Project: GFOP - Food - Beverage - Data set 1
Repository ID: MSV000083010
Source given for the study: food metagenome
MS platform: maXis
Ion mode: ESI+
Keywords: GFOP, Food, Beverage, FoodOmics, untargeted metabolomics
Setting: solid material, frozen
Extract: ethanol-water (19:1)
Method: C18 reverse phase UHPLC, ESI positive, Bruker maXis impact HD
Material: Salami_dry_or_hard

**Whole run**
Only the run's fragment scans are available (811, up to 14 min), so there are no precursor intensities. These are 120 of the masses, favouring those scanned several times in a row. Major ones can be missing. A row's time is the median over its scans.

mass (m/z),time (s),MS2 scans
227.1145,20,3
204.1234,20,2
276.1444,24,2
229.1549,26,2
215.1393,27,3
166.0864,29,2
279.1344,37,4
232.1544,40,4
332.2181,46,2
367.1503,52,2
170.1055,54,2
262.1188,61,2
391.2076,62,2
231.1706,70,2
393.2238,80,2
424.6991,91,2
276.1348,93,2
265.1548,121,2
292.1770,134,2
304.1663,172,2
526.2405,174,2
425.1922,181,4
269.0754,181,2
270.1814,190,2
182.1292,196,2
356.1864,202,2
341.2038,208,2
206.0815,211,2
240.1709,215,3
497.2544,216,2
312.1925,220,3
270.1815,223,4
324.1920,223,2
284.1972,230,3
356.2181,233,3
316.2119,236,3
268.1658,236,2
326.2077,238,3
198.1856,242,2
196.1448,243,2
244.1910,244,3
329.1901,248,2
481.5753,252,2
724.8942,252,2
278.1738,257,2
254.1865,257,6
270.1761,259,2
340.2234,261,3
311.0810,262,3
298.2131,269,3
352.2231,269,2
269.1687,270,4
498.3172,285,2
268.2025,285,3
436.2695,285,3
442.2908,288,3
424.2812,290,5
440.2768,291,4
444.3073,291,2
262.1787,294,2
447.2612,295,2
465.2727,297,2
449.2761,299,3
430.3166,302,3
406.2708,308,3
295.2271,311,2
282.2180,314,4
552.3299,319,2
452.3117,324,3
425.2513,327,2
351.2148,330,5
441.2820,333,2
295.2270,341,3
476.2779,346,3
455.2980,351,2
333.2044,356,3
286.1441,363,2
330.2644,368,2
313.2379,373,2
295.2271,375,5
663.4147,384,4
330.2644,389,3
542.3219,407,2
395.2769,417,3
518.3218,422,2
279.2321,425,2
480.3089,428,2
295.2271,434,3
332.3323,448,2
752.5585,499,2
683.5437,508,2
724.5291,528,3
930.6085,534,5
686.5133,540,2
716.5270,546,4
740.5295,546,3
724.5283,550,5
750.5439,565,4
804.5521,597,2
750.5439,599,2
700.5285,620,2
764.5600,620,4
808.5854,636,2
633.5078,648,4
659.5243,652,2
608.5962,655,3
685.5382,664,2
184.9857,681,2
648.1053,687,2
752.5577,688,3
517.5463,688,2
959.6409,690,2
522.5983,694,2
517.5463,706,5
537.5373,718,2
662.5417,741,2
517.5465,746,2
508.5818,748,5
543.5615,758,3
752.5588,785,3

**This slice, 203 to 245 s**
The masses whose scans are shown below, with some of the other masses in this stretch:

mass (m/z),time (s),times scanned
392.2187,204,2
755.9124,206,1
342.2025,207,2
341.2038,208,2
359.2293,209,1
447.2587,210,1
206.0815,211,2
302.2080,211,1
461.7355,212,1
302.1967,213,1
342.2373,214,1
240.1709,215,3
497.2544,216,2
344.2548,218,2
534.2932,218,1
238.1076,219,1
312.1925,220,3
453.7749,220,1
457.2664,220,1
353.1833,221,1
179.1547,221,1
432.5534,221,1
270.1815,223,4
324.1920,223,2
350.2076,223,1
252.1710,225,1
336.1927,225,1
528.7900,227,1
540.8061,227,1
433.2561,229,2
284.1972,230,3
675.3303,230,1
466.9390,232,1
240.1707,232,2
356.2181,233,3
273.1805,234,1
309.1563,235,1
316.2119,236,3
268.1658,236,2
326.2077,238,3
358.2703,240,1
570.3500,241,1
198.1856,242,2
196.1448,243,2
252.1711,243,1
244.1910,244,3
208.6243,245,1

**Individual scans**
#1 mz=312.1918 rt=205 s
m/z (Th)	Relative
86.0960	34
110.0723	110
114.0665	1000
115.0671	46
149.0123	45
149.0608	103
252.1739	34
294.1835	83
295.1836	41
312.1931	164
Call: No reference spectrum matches. Tentative formulas, best first: C15H26N3O4+, score 0.78. Top candidate: [M+H]+ of C15H25N3O4. Under C15H26N3O4+: assigned ions: 149.0608 C9H9O2+, 114.0665 C4H8N3O+, 110.0723 C5H8N3+.

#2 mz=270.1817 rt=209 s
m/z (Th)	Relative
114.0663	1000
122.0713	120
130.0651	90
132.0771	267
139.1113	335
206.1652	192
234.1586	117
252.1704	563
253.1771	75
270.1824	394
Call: Likely formula C13H23N3O3 ([M+H]+, ion C13H24N3O3+). Confidence 0.72.
Assigned peaks:
  114.0663 C4H8N3O+
  122.0713 C6H8N3+
  130.0651 C9H8N+
  132.0771 C4H10N3O2+
  139.1113 C9H15O+
  206.1652 C12H20N3+ (CH2O2 + H2O lost)
  252.1704 C13H22N3O2+ (H2O lost)
  270.1824 precursor

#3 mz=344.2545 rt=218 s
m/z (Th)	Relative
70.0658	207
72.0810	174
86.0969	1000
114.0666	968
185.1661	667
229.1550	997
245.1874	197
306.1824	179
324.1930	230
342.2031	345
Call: Likely formula C17H33N3O4 ([M+H]+, ion C17H34N3O4+). Confidence 0.98.
Assigned peaks:
  70.0658 C4H8N+
  72.0810 C4H10N+
  86.0969 C5H12N+
  114.0666 C4H8N3O+
  185.1661 C10H21N2O+
  229.1550 C11H21N2O3+

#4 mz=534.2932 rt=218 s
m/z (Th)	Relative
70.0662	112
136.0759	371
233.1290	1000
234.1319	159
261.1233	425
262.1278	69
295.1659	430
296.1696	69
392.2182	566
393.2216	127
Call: Likely formula C26H39N5O7 ([M+H]+, ion C26H40N5O7+). Confidence 0.99. Likely class: Polypeptides.
Possible structures for C26H39N5O7 [M+H]+ (probability):
  CC(C)CC(NC(=O)C(Cc1ccc(O)cc1)NC(=O)C1CCCN1C(=O)C(C)NC(=O)C(C)N)C(=O)O (in silico) 0.13
  CCC(C)C(NC(=O)C(Cc1ccc(O)cc1)NC(=O)C1CCCN1C(=O)C(C)NC(=O)C(C)N)C(=O)O (in silico) 0.07
  not listed 0.80
Assigned peaks:
  70.0662 C4H8N+
  136.0759 C8H10NO+
  233.1290 C13H17N2O2+
  261.1233 C14H17N2O3+
  295.1659 C15H23N2O4+
  392.2182 C20H30N3O5+

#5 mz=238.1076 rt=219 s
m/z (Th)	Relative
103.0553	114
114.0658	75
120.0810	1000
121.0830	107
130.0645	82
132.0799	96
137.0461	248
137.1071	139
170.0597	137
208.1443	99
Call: Likely formula C12H15NO4 ([M+H]+, ion C12H16NO4+). Confidence 0.94. Likely class: Carboxylic acids and derivatives.
Assigned peaks:
  103.0553 C8H7+
  120.0810 C8H10N+
  130.0645 C9H8N+
  170.0597 C11H8NO+

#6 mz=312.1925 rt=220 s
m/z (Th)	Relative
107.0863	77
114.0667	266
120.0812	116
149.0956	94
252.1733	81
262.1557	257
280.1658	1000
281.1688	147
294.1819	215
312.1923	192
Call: Ion formula probably C15H26N3O4+. Confidence 0.53.
Assigned peaks:
  107.0863 C8H11+
  114.0667 C4H8N3O+
  120.0812 C8H10N+
  149.0956 C10H13O+
  262.1557 C14H20N3O2+
  280.1658 C14H22N3O3+ (CH4O lost)
  294.1819 C15H24N3O3+ (H2O lost)
  312.1923 precursor

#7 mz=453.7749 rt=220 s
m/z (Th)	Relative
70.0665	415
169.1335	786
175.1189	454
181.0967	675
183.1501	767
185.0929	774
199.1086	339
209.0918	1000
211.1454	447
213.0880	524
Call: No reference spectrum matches. Formula: undetermined. Fragments with one fitting formula: 169.1335 C9H17N2O+.

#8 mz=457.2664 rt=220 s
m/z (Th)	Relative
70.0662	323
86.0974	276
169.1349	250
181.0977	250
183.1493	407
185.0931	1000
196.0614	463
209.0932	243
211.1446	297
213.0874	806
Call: Ion formula probably C21H37N4O7+. Confidence 0.59.
Assigned peaks:
  70.0662 C4H8N+
  86.0974 C5H12N+
  181.0977 C9H13N2O2+
  183.1493 C10H19N2O+
  185.0931 C8H13N2O3+
  196.0614 C9H10NO4+
  209.0932 C10H13N2O3+
  211.1446 C11H19N2O2+
  213.0874 C9H13N2O4+

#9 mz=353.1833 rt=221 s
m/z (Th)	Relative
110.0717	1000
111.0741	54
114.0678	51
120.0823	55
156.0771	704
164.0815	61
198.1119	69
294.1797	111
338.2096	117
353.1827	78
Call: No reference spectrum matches. Formula: undetermined. Fragments with one fitting formula: 156.0771 C6H10N3O2+, 110.0717 C5H8N3+. Often a marker: 110.0717 (histidine immonium); isomers are possible.

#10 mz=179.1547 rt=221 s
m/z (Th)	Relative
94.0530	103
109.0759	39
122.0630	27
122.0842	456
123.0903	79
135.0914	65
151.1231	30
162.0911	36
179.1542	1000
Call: Likely formula C11H18N2 ([M+H]+, ion C11H19N2+). Confidence 0.86.
Assigned peaks:
  94.0530 C5H6N2+•
  109.0759 C6H9N2+ (C5H10 lost)
  122.0842 C7H10N2+•
  135.0914 C8H11N2+ (C3H8 lost)
  151.1231 C9H15N2+ (C2H4 lost)
  179.1542 precursor

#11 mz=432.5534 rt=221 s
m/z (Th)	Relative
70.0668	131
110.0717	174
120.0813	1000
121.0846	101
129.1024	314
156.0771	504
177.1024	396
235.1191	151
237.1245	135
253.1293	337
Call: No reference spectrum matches. Formula: undetermined. Fragments with one fitting formula: 156.0771 C6H10N3O2+, 129.1024 C6H13N2O+, 120.0813 C8H10N+, 110.0717 C5H8N3+. Often a marker: 120.0813 (phenylalanine immonium), 110.0717 (histidine immonium); isomers are possible.

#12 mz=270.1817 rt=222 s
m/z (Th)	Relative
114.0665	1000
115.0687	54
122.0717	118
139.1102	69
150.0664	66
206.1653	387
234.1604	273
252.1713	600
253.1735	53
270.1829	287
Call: Likely formula C13H23N3O3 ([M+H]+, ion C13H24N3O3+). Confidence 0.76.
Assigned peaks:
  114.0665 C4H8N3O+
  122.0717 C6H8N3+
  206.1653 C12H20N3+ (CH2O2 + H2O lost)
  234.1604 C13H20N3O+ (2 H2O lost)
  252.1713 C13H22N3O2+ (H2O lost)
  270.1829 precursor

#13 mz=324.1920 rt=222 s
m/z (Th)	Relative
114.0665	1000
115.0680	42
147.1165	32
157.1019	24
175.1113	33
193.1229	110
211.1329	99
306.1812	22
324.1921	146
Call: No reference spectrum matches. Tentative formulas, best first: C16H26N3O4+, score 0.96. Top candidate: [M+H]+ of C16H25N3O4. Under C16H26N3O4+: fragment formulas: 211.1329 C12H19O3+, 193.1229 C12H17O2+, 114.0665 C4H8N3O+.

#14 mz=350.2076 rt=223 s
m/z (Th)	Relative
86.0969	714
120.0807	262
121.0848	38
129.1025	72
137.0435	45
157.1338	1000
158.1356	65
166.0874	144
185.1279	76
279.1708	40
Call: [M+H]+ of C18H27N3O4; a weak lead is Ile-Ala-Phe, CCC(C)C(N)C(=O)NC(C)C(=O)NC(Cc1ccccc1)C(=O)O or something close to it. Confidence 0.70.
Assigned peaks:
  86.0969 C5H12N+
  120.0807 C8H10N+
  129.1025 C6H13N2O+
  157.1338 C8H17N2O+
  166.0874 C9H12NO2+
  185.1279 C9H17N2O2+
  279.1708 C15H23N2O3+ (C3H5NO lost)

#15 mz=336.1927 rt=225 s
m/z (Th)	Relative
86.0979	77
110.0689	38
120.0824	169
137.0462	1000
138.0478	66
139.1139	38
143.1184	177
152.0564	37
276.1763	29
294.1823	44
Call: Ion formula C17H26N3O4+; adduct and structure open. This scan alone may not settle the call.

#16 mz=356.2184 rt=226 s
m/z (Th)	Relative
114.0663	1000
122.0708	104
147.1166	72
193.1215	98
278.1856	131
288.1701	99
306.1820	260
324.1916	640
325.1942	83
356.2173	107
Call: Ion formula C17H30N3O5+; adduct and structure open. Confidence 0.91.
Assigned peaks:
  114.0663 C4H8N3O+
  122.0708 C6H8N3+
  147.1166 C11H15+
  306.1820 C16H24N3O3+
  324.1916 C16H26N3O4+ (CH4O lost)
  356.2173 precursor

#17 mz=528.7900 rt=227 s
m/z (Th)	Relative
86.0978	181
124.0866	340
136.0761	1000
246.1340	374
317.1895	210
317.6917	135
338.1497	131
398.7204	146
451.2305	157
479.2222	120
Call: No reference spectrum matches. Formula: undetermined. Fragments with one fitting formula: 136.0761 C8H10NO+, 124.0866 C6H10N3+. Often a marker: 136.0761 (tyrosine immonium); isomers are possible.

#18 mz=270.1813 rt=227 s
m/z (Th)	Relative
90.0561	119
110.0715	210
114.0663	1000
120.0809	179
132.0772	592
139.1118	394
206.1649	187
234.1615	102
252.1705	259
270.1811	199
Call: Likely formula C13H23N3O3 ([M+H]+, ion C13H24N3O3+). Confidence 0.77. Likely class: Carboxylic acids and derivatives.
Assigned peaks:
  90.0561 C3H8NO2+
  110.0715 C5H8N3+
  114.0663 C4H8N3O+
  120.0809 C8H10N+
  132.0772 C4H10N3O2+
  139.1118 C9H15O+
  206.1649 C12H20N3+ (CH2O2 + H2O lost)
  252.1705 C13H22N3O2+ (H2O lost)
  270.1811 precursor

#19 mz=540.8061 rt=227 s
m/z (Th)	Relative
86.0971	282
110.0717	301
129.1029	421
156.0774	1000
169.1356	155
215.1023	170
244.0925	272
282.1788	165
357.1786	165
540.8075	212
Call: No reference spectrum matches. Formula: undetermined. Fragments with one fitting formula: 156.0774 C6H10N3O2+, 129.1029 C6H13N2O+, 110.0717 C5H8N3+, 86.0971 C5H12N+. Often a marker: 110.0717 (histidine immonium), 86.0971 (leucine or isoleucine immonium); isomers are possible.

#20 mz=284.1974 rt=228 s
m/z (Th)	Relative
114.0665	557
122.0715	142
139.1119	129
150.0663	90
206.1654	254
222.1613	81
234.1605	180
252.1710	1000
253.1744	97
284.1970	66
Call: Likely formula C14H25N3O3 ([M+H]+, ion C14H26N3O3+). Confidence 0.94.
Assigned peaks:
  114.0665 C4H8N3O+
  122.0715 C6H8N3+
  139.1119 C9H15O+
  150.0663 C7H8N3O+
  206.1654 C12H20N3+ (C2H6O3 lost)
  222.1613 C12H20N3O+ (C2H6O2 lost)
  234.1605 C13H20N3O+
  252.1710 C13H22N3O2+ (CH4O lost)
  284.1970 precursor

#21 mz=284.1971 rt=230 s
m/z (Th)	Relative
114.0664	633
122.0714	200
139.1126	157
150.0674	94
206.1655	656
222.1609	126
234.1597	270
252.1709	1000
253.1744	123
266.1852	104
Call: Likely formula C14H25N3O3 ([M+H]+, ion C14H26N3O3+). Confidence 0.94.
Assigned peaks:
  114.0664 C4H8N3O+
  122.0714 C6H8N3+
  139.1126 C9H15O+
  206.1655 C12H20N3+ (C2H6O3 lost)
  222.1609 C12H20N3O+ (C2H6O2 lost)
  234.1597 C13H20N3O+
  252.1709 C13H22N3O2+ (CH4O lost)

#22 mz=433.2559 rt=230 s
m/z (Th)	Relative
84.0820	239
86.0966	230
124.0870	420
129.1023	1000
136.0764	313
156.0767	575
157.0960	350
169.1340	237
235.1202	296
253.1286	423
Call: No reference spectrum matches. Formula: undetermined. Fragments with one fitting formula: 169.1340 C9H17N2O+, 156.0767 C6H10N3O2+, 136.0764 C8H10NO+, 129.1023 C6H13N2O+, 124.0870 C6H10N3+, 86.0966 C5H12N+. Often a marker: 136.0764 (tyrosine immonium), 86.0966 (leucine or isoleucine immonium); isomers are possible.

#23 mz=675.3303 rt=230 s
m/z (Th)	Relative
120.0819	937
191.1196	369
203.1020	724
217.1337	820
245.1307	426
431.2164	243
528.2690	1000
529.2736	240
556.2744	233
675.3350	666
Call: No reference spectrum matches. Formula: undetermined.

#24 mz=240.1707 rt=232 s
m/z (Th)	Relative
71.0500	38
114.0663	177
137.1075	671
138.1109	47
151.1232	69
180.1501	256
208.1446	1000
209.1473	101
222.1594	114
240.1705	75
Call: Likely formula C12H21N3O2 ([M+H]+, ion C12H22N3O2+). Confidence 0.97.
Assigned peaks:
  114.0663 C4H8N3O+
  137.1075 C8H13N2+
  151.1232 C9H15N2+ (C3H7NO2 lost)
  180.1501 C10H18N3+ (C2H4O2 lost)
  208.1446 C11H18N3O+ (CH4O lost)
  240.1705 precursor

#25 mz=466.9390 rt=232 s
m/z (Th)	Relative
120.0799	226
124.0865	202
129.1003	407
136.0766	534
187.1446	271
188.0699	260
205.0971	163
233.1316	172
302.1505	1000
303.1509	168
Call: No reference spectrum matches. Formula: undetermined.

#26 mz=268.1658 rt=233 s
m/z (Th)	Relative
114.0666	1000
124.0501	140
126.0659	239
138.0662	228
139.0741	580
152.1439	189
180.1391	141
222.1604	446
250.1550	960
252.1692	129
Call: Likely formula C13H21N3O3 ([M+H]+, ion C13H22N3O3+). Confidence 0.92. Likely class: Carboxylic acids and derivatives.
Assigned peaks:
  114.0666 C4H8N3O+
  124.0501 C5H6N3O+
  126.0659 C5H8N3O+
  138.0662 C6H8N3O+
  139.0741 C6H9N3O+•
  152.1439 C10H18N+
  180.1391 C11H18NO+ (C2H4N2O2 lost)
  222.1604 C12H20N3O+ (CH2O2 lost)
  250.1550 C13H20N3O2+ (H2O lost)

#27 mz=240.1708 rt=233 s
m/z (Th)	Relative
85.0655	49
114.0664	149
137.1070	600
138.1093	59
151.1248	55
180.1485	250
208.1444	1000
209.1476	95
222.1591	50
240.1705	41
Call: Likely formula C12H21N3O2 ([M+H]+, ion C12H22N3O2+). Confidence 0.97.
Assigned peaks:
  85.0655 C5H9O+
  114.0664 C4H8N3O+
  137.1070 C8H13N2+
  208.1444 C11H18N3O+ (CH4O lost)
  240.1705 precursor

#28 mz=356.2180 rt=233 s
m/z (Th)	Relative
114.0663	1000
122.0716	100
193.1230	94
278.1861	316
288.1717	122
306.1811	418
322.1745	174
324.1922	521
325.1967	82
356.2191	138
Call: Ion formula C17H30N3O5+; adduct and structure open. Confidence 0.91.
Assigned peaks:
  114.0663 C4H8N3O+
  122.0716 C6H8N3+
  193.1230 C12H17O2+
  278.1861 C15H24N3O2+ (C2H6O3 lost)
  288.1717 C16H22N3O2+
  306.1811 C16H24N3O3+
  324.1922 C16H26N3O4+ (CH4O lost)
  356.2191 precursor

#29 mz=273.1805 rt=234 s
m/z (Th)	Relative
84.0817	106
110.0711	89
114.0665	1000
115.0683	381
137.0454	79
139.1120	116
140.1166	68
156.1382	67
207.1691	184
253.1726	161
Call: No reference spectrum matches. Formula: undetermined. Fragments with one fitting formula: 156.1382 C9H18NO+, 139.1120 C9H15O+, 110.0711 C5H8N3+.

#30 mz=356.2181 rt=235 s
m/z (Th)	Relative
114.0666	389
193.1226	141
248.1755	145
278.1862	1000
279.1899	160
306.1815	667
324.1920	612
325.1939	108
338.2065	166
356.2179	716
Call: Likely formula C17H29N3O5 ([M+H]+, ion C17H30N3O5+). Confidence 0.92.
Assigned peaks:
  114.0666 C4H8N3O+
  193.1226 C12H17O2+
  248.1755 C14H22N3O+
  278.1862 C15H24N3O2+ (C2H6O3 lost)
  306.1815 C16H24N3O3+
  324.1920 C16H26N3O4+ (CH4O lost)
  356.2179 precursor

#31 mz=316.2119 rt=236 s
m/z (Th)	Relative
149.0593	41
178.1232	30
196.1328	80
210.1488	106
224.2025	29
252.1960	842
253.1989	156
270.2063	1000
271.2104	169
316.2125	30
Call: Likely formula C16H29NO5 ([M+H]+, ion C16H30NO5+). Confidence 0.88. Likely class: Carboxylic acids and derivatives.
Assigned peaks:
  149.0593 C9H9O2+
  196.1328 C11H18NO2+
  210.1488 C12H20NO2+
  252.1960 C15H26NO2+ (CH2O2 + H2O lost)
  270.2063 C15H28NO3+ (CH2O2 lost)
  316.2125 precursor

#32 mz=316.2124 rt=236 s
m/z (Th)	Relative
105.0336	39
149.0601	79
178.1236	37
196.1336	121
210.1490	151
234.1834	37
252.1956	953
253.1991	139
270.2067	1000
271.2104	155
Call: Likely formula C16H29NO5 ([M+H]+, ion C16H30NO5+). Confidence 0.87. Likely class: Carboxylic acids and derivatives.
Assigned peaks:
  149.0601 C9H9O2+
  196.1336 C11H18NO2+
  210.1490 C12H20NO2+
  252.1956 C15H26NO2+ (CH2O2 + H2O lost)
  270.2067 C15H28NO3+ (CH2O2 lost)

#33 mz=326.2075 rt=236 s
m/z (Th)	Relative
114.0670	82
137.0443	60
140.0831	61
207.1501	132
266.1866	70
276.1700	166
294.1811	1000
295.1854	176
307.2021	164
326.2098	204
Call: Ion formula probably C16H28N3O4+. Confidence 0.59.
Assigned peaks:
  114.0670 C4H8N3O+
  207.1501 C12H19N2O+
  266.1866 C14H24N3O2+ (C2H4O2 lost)
  294.1811 C15H24N3O3+ (CH4O lost)
  326.2098 precursor

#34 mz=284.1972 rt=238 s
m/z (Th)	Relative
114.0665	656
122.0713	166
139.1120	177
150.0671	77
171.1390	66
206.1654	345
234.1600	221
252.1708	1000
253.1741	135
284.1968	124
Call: Likely formula C14H25N3O3 ([M+H]+, ion C14H26N3O3+). Confidence 0.96.
Assigned peaks:
  114.0665 C4H8N3O+
  122.0713 C6H8N3+
  139.1120 C9H15O+
  150.0671 C7H8N3O+
  171.1390 C10H19O2+
  206.1654 C12H20N3+ (C2H6O3 lost)
  234.1600 C13H20N3O+
  252.1708 C13H22N3O2+ (CH4O lost)
  284.1968 precursor

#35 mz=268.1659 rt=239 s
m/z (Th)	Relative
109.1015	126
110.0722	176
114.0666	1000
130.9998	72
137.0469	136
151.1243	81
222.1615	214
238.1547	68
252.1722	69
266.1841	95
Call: Ion formula probably C13H22N3O3+. Confidence 0.51.
Assigned peaks:
  109.1015 C8H13+
  110.0722 C5H8N3+
  114.0666 C4H8N3O+
  137.0469 C7H7NO2+•
  238.1547 C12H20N3O2+ (CH2O lost)

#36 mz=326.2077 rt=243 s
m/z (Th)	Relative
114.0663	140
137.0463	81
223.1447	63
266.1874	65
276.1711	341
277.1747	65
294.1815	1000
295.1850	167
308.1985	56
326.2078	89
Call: Ion formula probably C16H28N3O4+. Confidence 0.59.
Assigned peaks:
  114.0663 C4H8N3O+
  223.1447 C12H19N2O2+
  266.1874 C14H24N3O2+ (C2H4O2 lost)
  276.1711 C15H22N3O2+
  294.1815 C15H24N3O3+ (CH4O lost)
  326.2078 precursor

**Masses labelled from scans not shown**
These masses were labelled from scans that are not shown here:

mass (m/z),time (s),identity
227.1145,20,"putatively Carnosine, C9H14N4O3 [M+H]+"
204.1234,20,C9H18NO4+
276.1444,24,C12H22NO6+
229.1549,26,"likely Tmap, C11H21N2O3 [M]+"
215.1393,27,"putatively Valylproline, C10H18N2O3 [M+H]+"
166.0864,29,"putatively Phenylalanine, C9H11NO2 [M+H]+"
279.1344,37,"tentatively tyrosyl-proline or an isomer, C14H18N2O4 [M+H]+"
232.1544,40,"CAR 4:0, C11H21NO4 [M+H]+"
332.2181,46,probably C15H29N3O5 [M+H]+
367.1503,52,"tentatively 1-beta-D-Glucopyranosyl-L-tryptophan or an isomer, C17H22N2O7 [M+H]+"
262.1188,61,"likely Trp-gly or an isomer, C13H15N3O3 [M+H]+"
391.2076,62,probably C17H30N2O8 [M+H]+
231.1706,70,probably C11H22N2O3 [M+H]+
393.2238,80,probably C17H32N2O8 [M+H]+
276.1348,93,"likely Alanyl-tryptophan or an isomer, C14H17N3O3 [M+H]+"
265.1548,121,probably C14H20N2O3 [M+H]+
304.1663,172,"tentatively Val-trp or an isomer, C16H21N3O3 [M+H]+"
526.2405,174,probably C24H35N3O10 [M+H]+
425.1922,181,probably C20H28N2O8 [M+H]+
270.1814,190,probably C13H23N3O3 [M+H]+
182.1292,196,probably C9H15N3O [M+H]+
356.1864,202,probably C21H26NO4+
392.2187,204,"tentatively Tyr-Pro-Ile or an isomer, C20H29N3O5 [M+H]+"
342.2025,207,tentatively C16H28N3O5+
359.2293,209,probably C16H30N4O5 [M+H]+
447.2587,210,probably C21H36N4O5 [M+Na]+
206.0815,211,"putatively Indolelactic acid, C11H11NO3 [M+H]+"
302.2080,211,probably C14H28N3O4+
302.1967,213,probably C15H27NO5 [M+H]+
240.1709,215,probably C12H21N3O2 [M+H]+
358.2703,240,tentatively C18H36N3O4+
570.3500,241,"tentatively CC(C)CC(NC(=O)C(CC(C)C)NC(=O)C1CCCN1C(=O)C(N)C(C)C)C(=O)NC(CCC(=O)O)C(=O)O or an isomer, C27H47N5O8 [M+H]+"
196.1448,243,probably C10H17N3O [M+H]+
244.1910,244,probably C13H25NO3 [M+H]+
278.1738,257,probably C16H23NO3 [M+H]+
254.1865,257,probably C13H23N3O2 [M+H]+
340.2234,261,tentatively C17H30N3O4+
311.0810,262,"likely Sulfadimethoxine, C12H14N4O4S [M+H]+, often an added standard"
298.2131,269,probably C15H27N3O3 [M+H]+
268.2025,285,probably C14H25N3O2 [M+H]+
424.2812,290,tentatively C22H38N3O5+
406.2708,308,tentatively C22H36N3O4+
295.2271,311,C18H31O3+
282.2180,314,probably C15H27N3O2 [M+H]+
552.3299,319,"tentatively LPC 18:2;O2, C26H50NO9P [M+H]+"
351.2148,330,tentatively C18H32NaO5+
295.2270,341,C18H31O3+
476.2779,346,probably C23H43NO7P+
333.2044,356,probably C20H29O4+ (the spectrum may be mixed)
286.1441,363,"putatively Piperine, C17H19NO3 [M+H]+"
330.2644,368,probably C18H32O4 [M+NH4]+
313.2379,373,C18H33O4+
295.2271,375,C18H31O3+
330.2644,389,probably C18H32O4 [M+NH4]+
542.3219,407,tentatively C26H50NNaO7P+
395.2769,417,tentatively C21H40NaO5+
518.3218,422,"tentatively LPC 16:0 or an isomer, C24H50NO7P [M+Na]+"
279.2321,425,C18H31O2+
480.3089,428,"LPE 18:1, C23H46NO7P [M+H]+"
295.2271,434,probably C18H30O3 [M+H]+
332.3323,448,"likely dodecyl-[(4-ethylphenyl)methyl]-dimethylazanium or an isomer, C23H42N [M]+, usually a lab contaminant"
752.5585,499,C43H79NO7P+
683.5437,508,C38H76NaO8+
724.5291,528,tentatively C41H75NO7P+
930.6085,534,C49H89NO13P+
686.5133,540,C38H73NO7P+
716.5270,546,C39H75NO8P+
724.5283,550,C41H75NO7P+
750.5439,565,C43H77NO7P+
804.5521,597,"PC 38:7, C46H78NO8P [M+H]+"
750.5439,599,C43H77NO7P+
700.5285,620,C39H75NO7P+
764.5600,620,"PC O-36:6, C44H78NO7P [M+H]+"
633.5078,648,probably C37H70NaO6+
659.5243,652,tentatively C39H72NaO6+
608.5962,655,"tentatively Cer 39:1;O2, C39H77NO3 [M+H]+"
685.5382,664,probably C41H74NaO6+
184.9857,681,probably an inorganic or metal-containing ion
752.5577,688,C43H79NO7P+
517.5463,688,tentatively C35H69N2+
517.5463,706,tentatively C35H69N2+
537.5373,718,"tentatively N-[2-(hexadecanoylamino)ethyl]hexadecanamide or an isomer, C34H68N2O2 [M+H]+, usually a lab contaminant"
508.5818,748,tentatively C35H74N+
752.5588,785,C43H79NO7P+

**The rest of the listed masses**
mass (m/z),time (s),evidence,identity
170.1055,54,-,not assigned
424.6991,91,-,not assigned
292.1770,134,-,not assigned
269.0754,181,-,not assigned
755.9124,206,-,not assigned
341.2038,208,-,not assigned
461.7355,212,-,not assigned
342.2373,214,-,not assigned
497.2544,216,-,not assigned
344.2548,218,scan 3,probably C17H33N3O4 [M+H]+
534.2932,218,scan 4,probably C26H39N5O7 [M+H]+
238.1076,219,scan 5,probably C12H15NO4 [M+H]+
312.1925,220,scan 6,tentatively C15H26N3O4+
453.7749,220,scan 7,not assigned
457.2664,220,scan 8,tentatively C21H37N4O7+
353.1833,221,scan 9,not assigned
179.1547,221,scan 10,probably C11H18N2 [M+H]+
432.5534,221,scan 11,not assigned
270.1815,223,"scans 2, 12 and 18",probably C13H23N3O3 [M+H]+
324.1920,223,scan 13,not assigned
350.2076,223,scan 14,"tentatively Ile-Ala-Phe or an isomer, C18H27N3O4 [M+H]+"
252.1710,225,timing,probably [M+H-H2O]+ of the molecule that gives 270.1815 (C13H23N3O3)
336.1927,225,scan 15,probably C17H26N3O4+
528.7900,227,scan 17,not assigned
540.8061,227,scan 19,not assigned
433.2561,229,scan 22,not assigned
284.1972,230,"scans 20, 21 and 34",probably C14H25N3O3 [M+H]+
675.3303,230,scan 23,not assigned
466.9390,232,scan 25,not assigned
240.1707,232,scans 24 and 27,probably C12H21N3O2 [M+H]+
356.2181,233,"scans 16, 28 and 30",probably C17H29N3O5 [M+H]+
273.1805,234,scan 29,not assigned
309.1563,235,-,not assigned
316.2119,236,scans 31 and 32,probably C16H29NO5 [M+H]+
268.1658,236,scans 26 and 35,probably C13H21N3O3 [M+H]+
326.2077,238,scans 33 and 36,tentatively C16H28N3O4+
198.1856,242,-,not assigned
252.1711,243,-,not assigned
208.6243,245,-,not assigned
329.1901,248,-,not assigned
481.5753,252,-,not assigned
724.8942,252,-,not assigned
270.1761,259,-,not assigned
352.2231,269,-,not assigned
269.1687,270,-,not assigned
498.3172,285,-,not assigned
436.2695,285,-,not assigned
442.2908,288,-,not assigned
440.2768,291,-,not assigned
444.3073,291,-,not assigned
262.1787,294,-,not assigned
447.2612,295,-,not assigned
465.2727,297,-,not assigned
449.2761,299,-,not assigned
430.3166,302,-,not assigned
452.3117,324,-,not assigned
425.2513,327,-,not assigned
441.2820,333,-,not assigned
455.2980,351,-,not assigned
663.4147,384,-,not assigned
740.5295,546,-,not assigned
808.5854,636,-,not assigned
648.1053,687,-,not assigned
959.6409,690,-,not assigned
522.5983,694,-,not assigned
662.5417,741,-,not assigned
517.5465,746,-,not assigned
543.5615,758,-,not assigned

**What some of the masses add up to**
- At 223 s, 2 masses probably come from one molecule, C13H23N3O3: 270.1815 [M+H]+ and 252.1710 [M+H-H2O]+.